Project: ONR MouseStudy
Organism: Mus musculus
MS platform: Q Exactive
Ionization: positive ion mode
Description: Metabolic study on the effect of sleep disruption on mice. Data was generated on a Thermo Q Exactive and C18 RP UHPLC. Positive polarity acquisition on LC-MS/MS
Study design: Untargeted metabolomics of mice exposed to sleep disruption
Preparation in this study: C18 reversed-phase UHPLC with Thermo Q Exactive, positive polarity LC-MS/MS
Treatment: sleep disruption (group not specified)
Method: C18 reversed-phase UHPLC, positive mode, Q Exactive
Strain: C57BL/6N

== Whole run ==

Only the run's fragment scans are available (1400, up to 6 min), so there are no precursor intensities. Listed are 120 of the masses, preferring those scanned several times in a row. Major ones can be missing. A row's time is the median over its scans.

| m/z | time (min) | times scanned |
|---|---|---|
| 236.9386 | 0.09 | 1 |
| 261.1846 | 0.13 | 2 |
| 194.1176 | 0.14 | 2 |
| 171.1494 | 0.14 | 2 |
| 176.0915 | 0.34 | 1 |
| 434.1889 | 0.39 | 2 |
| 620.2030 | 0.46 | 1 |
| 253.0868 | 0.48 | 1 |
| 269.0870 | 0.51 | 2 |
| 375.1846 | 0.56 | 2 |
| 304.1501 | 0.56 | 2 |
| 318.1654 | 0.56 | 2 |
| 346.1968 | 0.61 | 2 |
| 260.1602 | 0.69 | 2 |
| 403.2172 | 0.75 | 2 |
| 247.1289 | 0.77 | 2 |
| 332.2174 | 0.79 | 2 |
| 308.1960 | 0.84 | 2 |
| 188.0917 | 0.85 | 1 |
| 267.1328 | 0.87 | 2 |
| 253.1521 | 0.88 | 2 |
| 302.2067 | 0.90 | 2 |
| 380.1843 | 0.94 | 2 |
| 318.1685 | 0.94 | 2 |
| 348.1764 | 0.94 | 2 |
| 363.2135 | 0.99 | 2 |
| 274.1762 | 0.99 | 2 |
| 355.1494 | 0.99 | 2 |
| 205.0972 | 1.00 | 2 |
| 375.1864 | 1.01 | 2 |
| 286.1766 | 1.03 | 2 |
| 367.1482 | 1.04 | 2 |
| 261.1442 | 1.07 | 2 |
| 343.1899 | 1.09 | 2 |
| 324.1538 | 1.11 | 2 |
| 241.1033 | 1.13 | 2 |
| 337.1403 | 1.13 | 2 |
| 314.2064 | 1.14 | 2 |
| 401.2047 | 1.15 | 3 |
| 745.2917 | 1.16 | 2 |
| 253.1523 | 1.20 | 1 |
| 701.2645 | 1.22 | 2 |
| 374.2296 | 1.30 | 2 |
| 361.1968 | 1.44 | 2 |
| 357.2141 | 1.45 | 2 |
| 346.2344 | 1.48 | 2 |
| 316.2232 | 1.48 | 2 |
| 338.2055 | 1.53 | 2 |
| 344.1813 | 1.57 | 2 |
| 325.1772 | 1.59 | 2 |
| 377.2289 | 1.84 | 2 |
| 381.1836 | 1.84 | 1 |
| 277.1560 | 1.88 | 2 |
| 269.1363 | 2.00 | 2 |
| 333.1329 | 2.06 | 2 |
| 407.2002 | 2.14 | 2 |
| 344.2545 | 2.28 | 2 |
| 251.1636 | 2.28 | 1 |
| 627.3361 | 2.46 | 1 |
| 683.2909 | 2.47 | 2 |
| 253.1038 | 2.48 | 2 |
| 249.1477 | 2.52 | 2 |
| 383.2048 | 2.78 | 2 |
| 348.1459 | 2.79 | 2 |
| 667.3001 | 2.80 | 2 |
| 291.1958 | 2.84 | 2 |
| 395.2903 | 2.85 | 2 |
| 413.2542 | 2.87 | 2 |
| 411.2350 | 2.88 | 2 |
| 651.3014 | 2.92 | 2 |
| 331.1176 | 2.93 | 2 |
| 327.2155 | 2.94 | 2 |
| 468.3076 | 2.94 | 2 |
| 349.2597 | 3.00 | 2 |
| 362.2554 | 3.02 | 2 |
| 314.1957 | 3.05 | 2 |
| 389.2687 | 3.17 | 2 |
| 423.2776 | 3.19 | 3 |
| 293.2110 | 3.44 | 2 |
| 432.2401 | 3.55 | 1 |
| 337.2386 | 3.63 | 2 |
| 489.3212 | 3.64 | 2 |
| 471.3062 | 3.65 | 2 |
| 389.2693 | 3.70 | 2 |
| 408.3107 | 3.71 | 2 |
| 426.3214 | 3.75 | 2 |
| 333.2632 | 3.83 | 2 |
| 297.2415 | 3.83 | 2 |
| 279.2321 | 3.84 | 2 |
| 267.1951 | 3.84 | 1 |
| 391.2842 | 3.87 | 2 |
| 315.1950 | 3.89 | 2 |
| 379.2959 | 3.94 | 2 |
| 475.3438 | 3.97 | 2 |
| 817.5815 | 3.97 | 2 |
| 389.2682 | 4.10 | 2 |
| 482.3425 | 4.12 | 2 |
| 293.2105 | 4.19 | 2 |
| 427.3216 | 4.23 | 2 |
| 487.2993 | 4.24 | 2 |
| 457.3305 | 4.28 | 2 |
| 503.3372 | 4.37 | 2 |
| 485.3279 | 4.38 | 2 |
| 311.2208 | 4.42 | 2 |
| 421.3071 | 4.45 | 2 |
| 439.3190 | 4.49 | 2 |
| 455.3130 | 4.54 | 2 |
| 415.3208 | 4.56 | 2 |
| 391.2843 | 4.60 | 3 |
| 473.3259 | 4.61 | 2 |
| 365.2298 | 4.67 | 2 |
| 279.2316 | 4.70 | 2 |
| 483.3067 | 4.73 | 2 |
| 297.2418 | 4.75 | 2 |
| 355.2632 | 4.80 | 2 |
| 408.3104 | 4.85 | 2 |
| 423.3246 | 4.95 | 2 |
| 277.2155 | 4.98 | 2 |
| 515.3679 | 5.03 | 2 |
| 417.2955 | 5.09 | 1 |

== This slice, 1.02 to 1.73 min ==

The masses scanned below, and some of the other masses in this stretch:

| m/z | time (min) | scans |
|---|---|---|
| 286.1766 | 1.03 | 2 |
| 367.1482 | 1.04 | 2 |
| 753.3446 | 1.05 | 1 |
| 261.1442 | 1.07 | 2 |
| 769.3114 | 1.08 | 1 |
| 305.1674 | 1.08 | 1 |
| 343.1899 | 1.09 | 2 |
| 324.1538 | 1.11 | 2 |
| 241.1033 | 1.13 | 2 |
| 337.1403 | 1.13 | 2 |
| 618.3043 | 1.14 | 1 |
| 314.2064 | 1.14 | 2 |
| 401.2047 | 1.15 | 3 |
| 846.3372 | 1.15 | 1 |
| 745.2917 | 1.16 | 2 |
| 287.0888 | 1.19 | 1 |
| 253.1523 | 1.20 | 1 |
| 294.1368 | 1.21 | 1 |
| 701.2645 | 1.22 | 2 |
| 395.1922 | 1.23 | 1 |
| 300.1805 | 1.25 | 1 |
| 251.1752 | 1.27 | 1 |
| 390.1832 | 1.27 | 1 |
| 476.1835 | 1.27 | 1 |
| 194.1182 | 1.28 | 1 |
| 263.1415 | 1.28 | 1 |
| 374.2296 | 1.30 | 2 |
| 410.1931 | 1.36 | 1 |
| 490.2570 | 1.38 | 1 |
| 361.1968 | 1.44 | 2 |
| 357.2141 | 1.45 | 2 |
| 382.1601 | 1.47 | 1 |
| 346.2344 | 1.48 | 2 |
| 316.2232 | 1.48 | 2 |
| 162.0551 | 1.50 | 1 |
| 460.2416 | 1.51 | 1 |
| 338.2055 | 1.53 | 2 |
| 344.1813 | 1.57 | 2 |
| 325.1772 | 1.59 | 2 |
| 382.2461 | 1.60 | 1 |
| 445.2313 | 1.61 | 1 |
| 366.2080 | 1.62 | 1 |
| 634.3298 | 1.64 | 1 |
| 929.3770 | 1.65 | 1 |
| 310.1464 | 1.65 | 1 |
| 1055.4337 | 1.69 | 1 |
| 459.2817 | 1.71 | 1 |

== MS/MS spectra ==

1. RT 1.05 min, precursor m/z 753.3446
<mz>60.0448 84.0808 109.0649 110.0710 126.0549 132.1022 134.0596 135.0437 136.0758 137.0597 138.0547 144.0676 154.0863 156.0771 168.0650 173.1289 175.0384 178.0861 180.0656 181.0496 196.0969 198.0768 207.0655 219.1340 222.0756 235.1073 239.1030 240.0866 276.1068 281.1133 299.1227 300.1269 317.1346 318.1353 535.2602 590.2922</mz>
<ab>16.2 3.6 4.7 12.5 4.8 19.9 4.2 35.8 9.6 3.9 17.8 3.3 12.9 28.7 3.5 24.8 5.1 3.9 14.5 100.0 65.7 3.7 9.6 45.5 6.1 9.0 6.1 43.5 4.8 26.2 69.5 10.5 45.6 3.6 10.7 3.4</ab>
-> Low-mass fragments fit 136.0758 C8H10NO+, 132.1022 C6H14NO2+, 110.0710 C5H8N3+, 60.0448 C2H6NO+.

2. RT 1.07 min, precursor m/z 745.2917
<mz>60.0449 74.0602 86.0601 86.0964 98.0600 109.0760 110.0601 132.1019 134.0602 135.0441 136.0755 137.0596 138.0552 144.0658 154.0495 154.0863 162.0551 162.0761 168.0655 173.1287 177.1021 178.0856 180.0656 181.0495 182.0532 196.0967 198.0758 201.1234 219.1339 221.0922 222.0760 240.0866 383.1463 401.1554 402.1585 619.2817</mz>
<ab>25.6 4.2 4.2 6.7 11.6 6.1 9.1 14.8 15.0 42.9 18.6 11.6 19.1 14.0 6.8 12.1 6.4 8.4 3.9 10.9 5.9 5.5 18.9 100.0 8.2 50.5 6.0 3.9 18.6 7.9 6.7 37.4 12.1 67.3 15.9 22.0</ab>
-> Low-mass fragments fit 144.0658 C6H10NO3+, 138.0552 C7H8NO2+, 109.0760 C6H9N2+, 86.0964 C5H12N+, 60.0449 C2H6NO+.

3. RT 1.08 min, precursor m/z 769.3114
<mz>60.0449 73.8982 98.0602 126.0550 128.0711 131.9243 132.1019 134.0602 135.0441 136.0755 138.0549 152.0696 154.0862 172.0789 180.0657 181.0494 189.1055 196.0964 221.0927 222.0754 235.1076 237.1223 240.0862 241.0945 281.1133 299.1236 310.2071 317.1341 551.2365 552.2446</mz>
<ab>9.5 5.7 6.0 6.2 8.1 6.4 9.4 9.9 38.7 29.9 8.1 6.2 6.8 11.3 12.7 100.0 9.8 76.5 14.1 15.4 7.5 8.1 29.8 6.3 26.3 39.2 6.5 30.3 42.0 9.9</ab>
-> Low-mass fragments fit 128.0711 C6H10NO2+, 98.0602 C5H8NO+, 60.0449 C2H6NO+.

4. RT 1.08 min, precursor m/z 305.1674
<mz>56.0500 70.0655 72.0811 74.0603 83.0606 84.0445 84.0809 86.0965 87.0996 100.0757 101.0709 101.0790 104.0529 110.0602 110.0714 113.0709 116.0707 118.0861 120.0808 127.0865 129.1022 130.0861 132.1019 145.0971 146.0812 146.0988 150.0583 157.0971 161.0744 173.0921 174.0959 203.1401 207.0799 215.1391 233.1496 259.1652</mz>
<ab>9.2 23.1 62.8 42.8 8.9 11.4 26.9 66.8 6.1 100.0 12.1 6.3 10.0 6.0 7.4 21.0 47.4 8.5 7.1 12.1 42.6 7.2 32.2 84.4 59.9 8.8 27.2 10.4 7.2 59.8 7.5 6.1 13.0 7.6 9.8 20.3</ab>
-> Low-mass fragments fit 120.0808 C8H10N+, 118.0861 C5H12NO2+, 113.0709 C5H9N2O+, 110.0602 C6H8NO+, 101.0709 C4H9N2O+, 86.0965 C5H12N+, 84.0809 C5H10N+, 84.0445 C4H6NO+, 83.0606 C4H7N2+, 74.0603 C3H8NO+, 72.0811 C4H10N+, 70.0655 C4H8N+, 56.0500 C3H6N+.

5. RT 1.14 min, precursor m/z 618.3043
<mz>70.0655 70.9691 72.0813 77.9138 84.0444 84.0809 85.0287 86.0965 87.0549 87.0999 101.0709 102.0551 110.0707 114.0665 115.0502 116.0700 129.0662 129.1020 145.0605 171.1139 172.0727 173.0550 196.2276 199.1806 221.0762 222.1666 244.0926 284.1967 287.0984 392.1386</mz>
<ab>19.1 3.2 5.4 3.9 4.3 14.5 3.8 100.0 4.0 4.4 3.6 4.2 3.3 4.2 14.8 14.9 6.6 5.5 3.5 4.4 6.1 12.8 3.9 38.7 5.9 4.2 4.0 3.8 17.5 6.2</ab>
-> Low-mass fragments fit 173.0550 C6H9N2O4+, 116.0700 C5H10NO2+, 115.0502 C4H7N2O2+, 86.0965 C5H12N+, 84.0809 C5H10N+, 72.0813 C4H10N+, 70.0655 C4H8N+.

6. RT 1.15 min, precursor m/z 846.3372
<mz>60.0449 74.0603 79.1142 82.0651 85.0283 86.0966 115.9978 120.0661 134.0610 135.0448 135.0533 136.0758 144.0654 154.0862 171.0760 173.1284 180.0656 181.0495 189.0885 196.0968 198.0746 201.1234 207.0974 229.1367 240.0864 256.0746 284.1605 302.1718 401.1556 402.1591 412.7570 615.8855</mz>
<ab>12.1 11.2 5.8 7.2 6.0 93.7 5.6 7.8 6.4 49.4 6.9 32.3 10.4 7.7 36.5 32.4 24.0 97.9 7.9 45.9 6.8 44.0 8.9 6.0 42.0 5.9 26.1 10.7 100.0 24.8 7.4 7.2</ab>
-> Low-mass fragments fit 171.0760 C7H11N2O3+, 144.0654 C6H10NO3+, 136.0758 C8H10NO+, 120.0661 C4H10NO3+, 86.0966 C5H12N+, 85.0283 C4H5O2+, 82.0651 C5H8N+, 74.0603 C3H8NO+, 60.0449 C2H6NO+.

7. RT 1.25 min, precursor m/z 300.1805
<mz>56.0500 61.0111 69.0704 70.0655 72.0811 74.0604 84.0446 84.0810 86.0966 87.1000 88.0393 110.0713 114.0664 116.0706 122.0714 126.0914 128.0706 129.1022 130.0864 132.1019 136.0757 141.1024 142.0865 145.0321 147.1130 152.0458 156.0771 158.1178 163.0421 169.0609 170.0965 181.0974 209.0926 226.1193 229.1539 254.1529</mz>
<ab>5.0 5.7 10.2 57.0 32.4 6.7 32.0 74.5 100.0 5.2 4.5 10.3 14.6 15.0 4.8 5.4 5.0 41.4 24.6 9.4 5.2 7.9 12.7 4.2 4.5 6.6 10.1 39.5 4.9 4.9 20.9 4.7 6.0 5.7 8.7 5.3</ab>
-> Ion formula probably C15H26NO5+. (p = 0.80).
Peaks: 56.0500 = C3H6N+; 69.0704 = C5H9+; 70.0655 = C4H8N+; 72.0811 = C4H10N+; 74.0604 = C3H8NO+; 84.0446 = C4H6NO+; 84.0810 = C5H10N+; 86.0966 = C5H12N+; 88.0393 = C3H6NO2+; 116.0706 = C5H10NO2+; 126.0914 = C7H12NO+; 128.0706 = C6H10NO2+; 130.0864 = C6H12NO2+; 132.1019 = C6H14NO2+; 136.0757 = C8H10NO+; 142.0865 = C7H12NO2+; 158.1178 = C8H16NO2+; 170.0965 = C12H12N+

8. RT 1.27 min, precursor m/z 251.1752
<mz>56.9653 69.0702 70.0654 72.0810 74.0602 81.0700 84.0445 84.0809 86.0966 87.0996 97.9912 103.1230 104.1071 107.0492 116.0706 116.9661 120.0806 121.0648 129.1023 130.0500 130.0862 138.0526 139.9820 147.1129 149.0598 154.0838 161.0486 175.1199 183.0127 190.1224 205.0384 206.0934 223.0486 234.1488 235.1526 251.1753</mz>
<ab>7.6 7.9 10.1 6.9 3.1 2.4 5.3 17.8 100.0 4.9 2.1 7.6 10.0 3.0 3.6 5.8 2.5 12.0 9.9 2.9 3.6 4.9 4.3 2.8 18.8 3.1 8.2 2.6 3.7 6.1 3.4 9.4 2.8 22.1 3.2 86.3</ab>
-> C14H23N2O2+; most likely C14H22N2O2 as [M+H]+. No structure assigned. (p = 0.71).
Peaks: 69.0702 = C5H9+; 70.0654 = C4H8N+; 72.0810 = C4H10N+; 84.0445 = C4H6NO+; 84.0809 = C5H10N+; 86.0966 = C5H12N+; 103.1230 = C5H15N2+; 104.1071 = C5H14NO+; 121.0648 = C8H9O+; 129.1023 = C6H13N2O+; 149.0598 = C9H9O2+; 190.1224 = C12H16NO+ loss of C2H7NO; 234.1488 = C14H20NO2+ loss of NH3; 251.1753 = C14H23N2O2+ precursor
Possible structures for C14H22N2O2 [M+H]+ (probability): NCCCCCNC(=O)CCc1ccccc1O (in silico) 6%; NCCCCCNC(=O)CCc1ccc(O)cc1 (in silico) 5%; other 89%

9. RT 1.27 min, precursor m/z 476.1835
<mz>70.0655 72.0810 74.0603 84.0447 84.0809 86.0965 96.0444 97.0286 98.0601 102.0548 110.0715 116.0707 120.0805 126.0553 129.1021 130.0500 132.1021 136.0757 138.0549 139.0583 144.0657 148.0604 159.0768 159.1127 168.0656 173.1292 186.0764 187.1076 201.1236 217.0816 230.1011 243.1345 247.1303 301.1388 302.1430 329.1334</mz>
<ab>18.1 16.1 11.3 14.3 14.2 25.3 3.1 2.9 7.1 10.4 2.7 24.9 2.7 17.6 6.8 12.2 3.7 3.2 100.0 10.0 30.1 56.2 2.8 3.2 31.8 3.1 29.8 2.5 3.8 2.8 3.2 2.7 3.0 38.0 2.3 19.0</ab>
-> Low-mass fragments fit 144.0657 C6H10NO3+, 130.0500 C5H8NO3+, 126.0553 C6H8NO2+, 116.0707 C5H10NO2+, 102.0548 C4H8NO2+, 98.0601 C5H8NO+, 86.0965 C5H12N+, 84.0809 C5H10N+, 84.0447 C4H6NO+, 74.0603 C3H8NO+, 72.0810 C4H10N+, 70.0655 C4H8N+.

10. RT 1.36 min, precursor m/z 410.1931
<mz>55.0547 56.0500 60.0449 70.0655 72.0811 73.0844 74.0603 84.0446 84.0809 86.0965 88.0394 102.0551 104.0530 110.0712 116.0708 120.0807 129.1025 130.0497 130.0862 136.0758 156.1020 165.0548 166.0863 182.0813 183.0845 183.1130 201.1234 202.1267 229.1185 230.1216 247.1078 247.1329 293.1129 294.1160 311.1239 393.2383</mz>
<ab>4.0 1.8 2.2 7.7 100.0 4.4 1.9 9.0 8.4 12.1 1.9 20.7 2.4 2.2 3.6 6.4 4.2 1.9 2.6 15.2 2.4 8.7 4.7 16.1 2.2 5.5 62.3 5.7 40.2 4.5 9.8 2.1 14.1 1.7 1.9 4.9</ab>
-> C19H28N3O7+; most likely C19H27N3O7 as [M+H]+. No structure assigned. (p = 1.00).
Peaks: 70.0655 = C4H8N+; 72.0811 = C4H10N+; 84.0446 = C4H6NO+; 84.0809 = C5H10N+; 86.0965 = C5H12N+; 102.0551 = C4H8NO2+; 120.0807 = C8H10N+; 129.1025 = C6H13N2O+; 136.0758 = C8H10NO+; 165.0548 = C9H9O3+; 166.0863 = C9H12NO2+; 182.0813 = C9H12NO3+; 183.1130 = C9H15N2O2+; 201.1234 = C9H17N2O3+; 229.1185 = C10H17N2O4+; 247.1078 = C13H15N2O3+; 293.1129 = C14H17N2O5+
Possible structures for C19H27N3O7 [M+H]+ (probability): Val-Glu-Tyr, CC(C)C(N)C(=O)NC(CCC(=O)O)C(=O)NC(Cc1ccc(O)cc1)C(=O)O 15%; Glu-Val-Tyr, CC(C)C(NC(=O)C(N)CCC(=O)O)C(=O)NC(Cc1ccc(O)cc1)C(=O)O 9%; other 76%

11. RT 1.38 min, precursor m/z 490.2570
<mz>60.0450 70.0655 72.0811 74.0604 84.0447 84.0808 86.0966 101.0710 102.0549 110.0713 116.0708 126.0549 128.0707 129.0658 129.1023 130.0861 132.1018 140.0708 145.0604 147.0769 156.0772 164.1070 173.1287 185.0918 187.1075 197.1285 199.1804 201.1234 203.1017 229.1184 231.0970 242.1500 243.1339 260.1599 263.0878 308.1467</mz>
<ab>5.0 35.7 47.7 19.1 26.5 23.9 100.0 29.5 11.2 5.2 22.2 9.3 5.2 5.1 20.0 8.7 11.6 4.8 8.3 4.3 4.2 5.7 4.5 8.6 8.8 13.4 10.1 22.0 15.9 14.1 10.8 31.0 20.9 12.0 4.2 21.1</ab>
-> Low-mass fragments fit 145.0604 C5H9N2O3+, 129.0658 C5H9N2O2+, 128.0707 C6H10NO2+, 116.0708 C5H10NO2+, 102.0549 C4H8NO2+, 101.0710 C4H9N2O+, 86.0966 C5H12N+, 84.0808 C5H10N+, 84.0447 C4H6NO+, 74.0604 C3H8NO+, 72.0811 C4H10N+, 70.0655 C4H8N+.

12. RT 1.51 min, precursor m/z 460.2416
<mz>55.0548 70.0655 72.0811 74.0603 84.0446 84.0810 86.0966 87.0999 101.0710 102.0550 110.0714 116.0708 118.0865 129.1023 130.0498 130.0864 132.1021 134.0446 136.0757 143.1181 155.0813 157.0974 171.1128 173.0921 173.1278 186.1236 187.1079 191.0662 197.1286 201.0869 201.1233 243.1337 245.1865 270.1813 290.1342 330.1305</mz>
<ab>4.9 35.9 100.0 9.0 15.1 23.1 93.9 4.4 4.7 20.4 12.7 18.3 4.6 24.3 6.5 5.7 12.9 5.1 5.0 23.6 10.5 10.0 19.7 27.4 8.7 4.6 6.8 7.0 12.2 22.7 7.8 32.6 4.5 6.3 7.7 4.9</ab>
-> C19H34N5O8+; most likely C19H33N5O8 as [M+H]+. No structure assigned. A better scan would help confirm this. (p = 0.80).
Peaks: 55.0548 = C4H7+; 70.0655 = C4H8N+; 72.0811 = C4H10N+; 74.0603 = C3H8NO+; 84.0446 = C4H6NO+; 84.0810 = C5H10N+; 86.0966 = C5H12N+; 101.0710 = C4H9N2O+; 102.0550 = C4H8NO2+; 110.0714 = C5H8N3+; 116.0708 = C5H10NO2+; 118.0865 = C5H12NO2+; 129.1023 = C6H13N2O+; 130.0498 = C5H8NO3+; 130.0864 = C6H12NO2+; 132.1021 = C6H14NO2+; 134.0446 = C4H8NO4+; 136.0757 = C8H10NO+; 143.1181 = C7H15N2O+; 155.0813 = C7H11N2O2+; 157.0974 = C7H13N2O2+; 171.1128 = C8H15N2O2+; 173.0921 = C7H13N2O3+; 173.1278 = C8H17N2O2+; 186.1236 = C8H16N3O2+; 187.1079 = C8H15N2O3+; 191.0662 = C6H11N2O5+; 197.1286 = C10H17N2O2+; 201.0869 = C8H13N2O4+; 201.1233 = C9H17N2O3+; 243.1337 = C11H19N2O4+; 245.1865 = C12H25N2O3+; 270.1813 = C13H24N3O3+; 290.1342 = C11H20N3O6+; 330.1305 = C13H20N3O7+

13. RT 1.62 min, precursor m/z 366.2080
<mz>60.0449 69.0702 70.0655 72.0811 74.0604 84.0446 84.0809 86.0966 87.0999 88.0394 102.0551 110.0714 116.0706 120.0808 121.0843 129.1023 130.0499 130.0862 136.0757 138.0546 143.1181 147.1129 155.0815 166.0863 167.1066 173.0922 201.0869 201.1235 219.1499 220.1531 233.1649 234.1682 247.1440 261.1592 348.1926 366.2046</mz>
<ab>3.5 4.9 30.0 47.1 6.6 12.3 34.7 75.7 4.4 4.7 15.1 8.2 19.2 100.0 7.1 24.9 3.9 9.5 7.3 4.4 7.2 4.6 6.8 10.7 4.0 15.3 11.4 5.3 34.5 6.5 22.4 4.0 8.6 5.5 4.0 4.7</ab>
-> Low-mass fragments fit 143.1181 C7H15N2O+, 120.0808 C8H10N+, 116.0706 C5H10NO2+, 102.0551 C4H8NO2+, 86.0966 C5H12N+, 84.0809 C5H10N+, 84.0446 C4H6NO+, 74.0604 C3H8NO+, 72.0811 C4H10N+, 70.0655 C4H8N+.

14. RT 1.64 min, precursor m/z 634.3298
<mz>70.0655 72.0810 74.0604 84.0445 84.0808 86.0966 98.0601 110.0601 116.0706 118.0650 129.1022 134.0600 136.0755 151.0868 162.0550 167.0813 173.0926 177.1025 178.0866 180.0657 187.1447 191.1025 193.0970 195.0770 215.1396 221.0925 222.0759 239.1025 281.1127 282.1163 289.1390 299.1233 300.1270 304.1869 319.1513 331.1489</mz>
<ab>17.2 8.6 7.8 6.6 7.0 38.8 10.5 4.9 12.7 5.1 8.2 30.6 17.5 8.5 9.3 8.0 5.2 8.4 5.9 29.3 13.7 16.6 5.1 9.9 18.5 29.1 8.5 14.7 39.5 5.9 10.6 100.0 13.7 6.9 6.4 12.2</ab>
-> Ion formula probably C27H48N5O12+. (p = 0.50).
Peaks: 70.0655 = C4H8N+; 72.0810 = C4H10N+; 74.0604 = C3H8NO+; 84.0445 = C4H6NO+; 84.0808 = C5H10N+; 86.0966 = C5H12N+; 98.0601 = C5H8NO+; 110.0601 = C6H8NO+; 116.0706 = C5H10NO2+; 118.0650 = C8H8N+; 129.1022 = C6H13N2O+; 134.0600 = C8H8NO+; 136.0755 = C8H10NO+; 151.0868 = C8H11N2O+; 162.0550 = C9H8NO2+; 167.0813 = C8H11N2O2+; 173.0926 = C7H13N2O3+; 177.1025 = C10H13N2O+; 178.0866 = C10H12NO2+; 180.0657 = C9H10NO3+; 187.1447 = C9H19N2O2+; 191.1025 = C7H15N2O4+; 193.0970 = C10H13N2O2+; 195.0770 = C9H11N2O3+; 215.1396 = C10H19N2O3+; 221.0925 = C11H13N2O3+; 222.0759 = C11H12NO4+; 239.1025 = C11H15N2O4+; 281.1127 = C13H17N2O5+; 289.1390 = C12H21N2O6+; 299.1233 = C13H19N2O6+; 304.1869 = C13H26N3O5+; 319.1513 = C13H23N2O7+

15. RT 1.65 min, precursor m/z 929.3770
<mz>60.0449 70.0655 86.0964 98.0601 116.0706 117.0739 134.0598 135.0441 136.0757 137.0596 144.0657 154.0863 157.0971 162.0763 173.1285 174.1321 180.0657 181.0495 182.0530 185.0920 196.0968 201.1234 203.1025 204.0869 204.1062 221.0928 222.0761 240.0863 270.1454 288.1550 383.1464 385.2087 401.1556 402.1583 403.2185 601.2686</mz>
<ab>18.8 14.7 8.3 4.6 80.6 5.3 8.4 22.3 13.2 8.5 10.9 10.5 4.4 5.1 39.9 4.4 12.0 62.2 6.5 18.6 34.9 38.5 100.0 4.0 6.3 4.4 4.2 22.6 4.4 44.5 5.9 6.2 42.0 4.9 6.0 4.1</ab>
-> Low-mass fragments fit 154.0863 C8H12NO2+, 144.0657 C6H10NO3+, 116.0706 C5H10NO2+, 86.0964 C5H12N+, 70.0655 C4H8N+, 60.0449 C2H6NO+.

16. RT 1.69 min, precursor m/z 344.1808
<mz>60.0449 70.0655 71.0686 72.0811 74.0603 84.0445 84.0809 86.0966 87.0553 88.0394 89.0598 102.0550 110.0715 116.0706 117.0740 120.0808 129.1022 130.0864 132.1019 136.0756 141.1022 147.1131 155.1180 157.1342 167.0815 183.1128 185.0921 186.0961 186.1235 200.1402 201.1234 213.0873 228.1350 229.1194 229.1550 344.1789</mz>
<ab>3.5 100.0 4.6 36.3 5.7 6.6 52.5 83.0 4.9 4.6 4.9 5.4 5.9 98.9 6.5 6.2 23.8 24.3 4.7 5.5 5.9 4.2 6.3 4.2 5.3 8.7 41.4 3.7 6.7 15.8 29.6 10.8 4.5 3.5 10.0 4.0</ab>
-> C15H26N3O6+; most likely C15H25N3O6 as [M+H]+. No structure assigned. (p = 0.98).
Peaks: 70.0655 = C4H8N+; 72.0811 = C4H10N+; 74.0603 = C3H8NO+; 84.0445 = C4H6NO+; 84.0809 = C5H10N+; 86.0966 = C5H12N+; 87.0553 = C3H7N2O+; 88.0394 = C3H6NO2+; 89.0598 = C4H9O2+; 102.0550 = C4H8NO2+; 110.0715 = C5H8N3+; 116.0706 = C5H10NO2+; 120.0808 = C8H10N+; 129.1022 = C6H13N2O+; 130.0864 = C6H12NO2+; 132.1019 = C6H14NO2+; 136.0756 = C8H10NO+; 141.1022 = C7H13N2O+; 147.1131 = C6H15N2O2+; 155.1180 = C8H15N2O+; 157.1342 = C8H17N2O+; 167.0815 = C8H11N2O2+; 183.1128 = C9H15N2O2+; 185.0921 = C8H13N2O3+; 186.1235 = C8H16N3O2+; 200.1402 = C9H18N3O2+; 201.1234 = C9H17N2O3+; 213.0873 = C9H13N2O4+; 228.1350 = C10H18N3O3+; 229.1550 = C11H21N2O3+; 344.1789 = C15H26N3O6+ precursor
Possible structures for C15H25N3O6 [M+H]+ (probability): Asp-Ile-Pro, CCC(C)C(NC(=O)C(N)CC(=O)O)C(=O)N1CCCC1C(=O)O 6%; Asp-Leu-Pro, CC(C)CC(NC(=O)C(N)CC(=O)O)C(=O)N1CCCC1C(=O)O 4%; other 90%

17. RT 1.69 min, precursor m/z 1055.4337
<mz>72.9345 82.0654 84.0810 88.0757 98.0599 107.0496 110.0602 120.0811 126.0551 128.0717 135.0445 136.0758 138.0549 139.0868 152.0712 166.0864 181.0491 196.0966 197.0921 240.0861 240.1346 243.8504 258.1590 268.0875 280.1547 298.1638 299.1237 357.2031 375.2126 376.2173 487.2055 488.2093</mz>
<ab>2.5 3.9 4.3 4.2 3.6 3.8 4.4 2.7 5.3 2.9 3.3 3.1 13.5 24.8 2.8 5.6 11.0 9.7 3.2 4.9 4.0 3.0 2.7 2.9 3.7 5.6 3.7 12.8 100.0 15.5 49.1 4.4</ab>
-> Low-mass fragments fit 139.0868 C7H11N2O+, 126.0551 C6H8NO2+.

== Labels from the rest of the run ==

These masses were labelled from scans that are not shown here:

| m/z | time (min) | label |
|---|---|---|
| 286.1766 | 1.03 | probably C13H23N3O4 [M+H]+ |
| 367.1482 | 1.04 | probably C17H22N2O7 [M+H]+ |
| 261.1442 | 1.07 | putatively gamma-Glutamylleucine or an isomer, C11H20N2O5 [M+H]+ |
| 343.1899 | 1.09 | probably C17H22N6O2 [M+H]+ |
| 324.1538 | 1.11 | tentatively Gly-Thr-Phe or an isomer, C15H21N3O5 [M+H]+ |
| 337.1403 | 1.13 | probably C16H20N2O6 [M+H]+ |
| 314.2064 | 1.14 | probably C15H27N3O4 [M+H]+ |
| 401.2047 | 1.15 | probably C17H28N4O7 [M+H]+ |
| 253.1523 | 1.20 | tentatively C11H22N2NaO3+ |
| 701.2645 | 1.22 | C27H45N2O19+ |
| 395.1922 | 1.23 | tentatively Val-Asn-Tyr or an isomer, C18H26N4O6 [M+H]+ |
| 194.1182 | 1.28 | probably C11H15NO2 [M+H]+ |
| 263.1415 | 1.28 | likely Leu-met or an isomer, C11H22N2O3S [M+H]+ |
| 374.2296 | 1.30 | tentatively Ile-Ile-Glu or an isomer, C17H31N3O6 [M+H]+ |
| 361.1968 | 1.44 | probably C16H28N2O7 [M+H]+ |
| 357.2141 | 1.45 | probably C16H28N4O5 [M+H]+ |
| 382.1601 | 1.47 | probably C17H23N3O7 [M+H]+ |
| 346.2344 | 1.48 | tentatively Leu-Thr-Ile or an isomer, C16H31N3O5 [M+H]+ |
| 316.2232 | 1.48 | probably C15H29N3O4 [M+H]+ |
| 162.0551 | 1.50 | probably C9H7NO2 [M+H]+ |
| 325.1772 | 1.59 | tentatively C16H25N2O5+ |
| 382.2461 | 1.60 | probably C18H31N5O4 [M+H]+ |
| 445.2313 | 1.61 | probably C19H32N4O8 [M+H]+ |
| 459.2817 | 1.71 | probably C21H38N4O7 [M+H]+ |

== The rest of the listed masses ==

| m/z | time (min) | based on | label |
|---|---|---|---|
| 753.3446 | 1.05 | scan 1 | not assigned |
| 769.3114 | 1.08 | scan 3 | not assigned |
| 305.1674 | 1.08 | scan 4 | not assigned |
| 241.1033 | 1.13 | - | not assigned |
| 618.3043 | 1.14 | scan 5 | not assigned |
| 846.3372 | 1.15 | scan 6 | not assigned |
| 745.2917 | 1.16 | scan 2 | not assigned |
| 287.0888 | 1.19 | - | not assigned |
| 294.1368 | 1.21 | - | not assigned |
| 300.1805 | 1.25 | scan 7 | tentatively C15H26NO5+ |
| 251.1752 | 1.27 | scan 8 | probably C14H22N2O2 [M+H]+ |
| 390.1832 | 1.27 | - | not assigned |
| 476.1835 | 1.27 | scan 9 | not assigned |
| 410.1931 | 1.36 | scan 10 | probably C19H27N3O7 [M+H]+ |
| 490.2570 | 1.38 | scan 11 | not assigned |
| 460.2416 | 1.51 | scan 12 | probably C19H33N5O8 [M+H]+ |
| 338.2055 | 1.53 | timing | probably [M+Na]+ of the molecule that gives 316.2232 (C15H29N3O4) |
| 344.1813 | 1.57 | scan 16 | probably C15H25N3O6 [M+H]+ |
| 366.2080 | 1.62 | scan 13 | not assigned |
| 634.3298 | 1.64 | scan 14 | tentatively C27H48N5O12+ |
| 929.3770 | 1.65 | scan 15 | not assigned |
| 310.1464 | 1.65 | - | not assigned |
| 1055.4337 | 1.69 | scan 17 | not assigned |

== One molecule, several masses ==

- At 1.48 min, 2 masses probably come from one molecule, C15H29N3O4: 316.2232 [M+H]+ and 338.2055 [M+Na]+.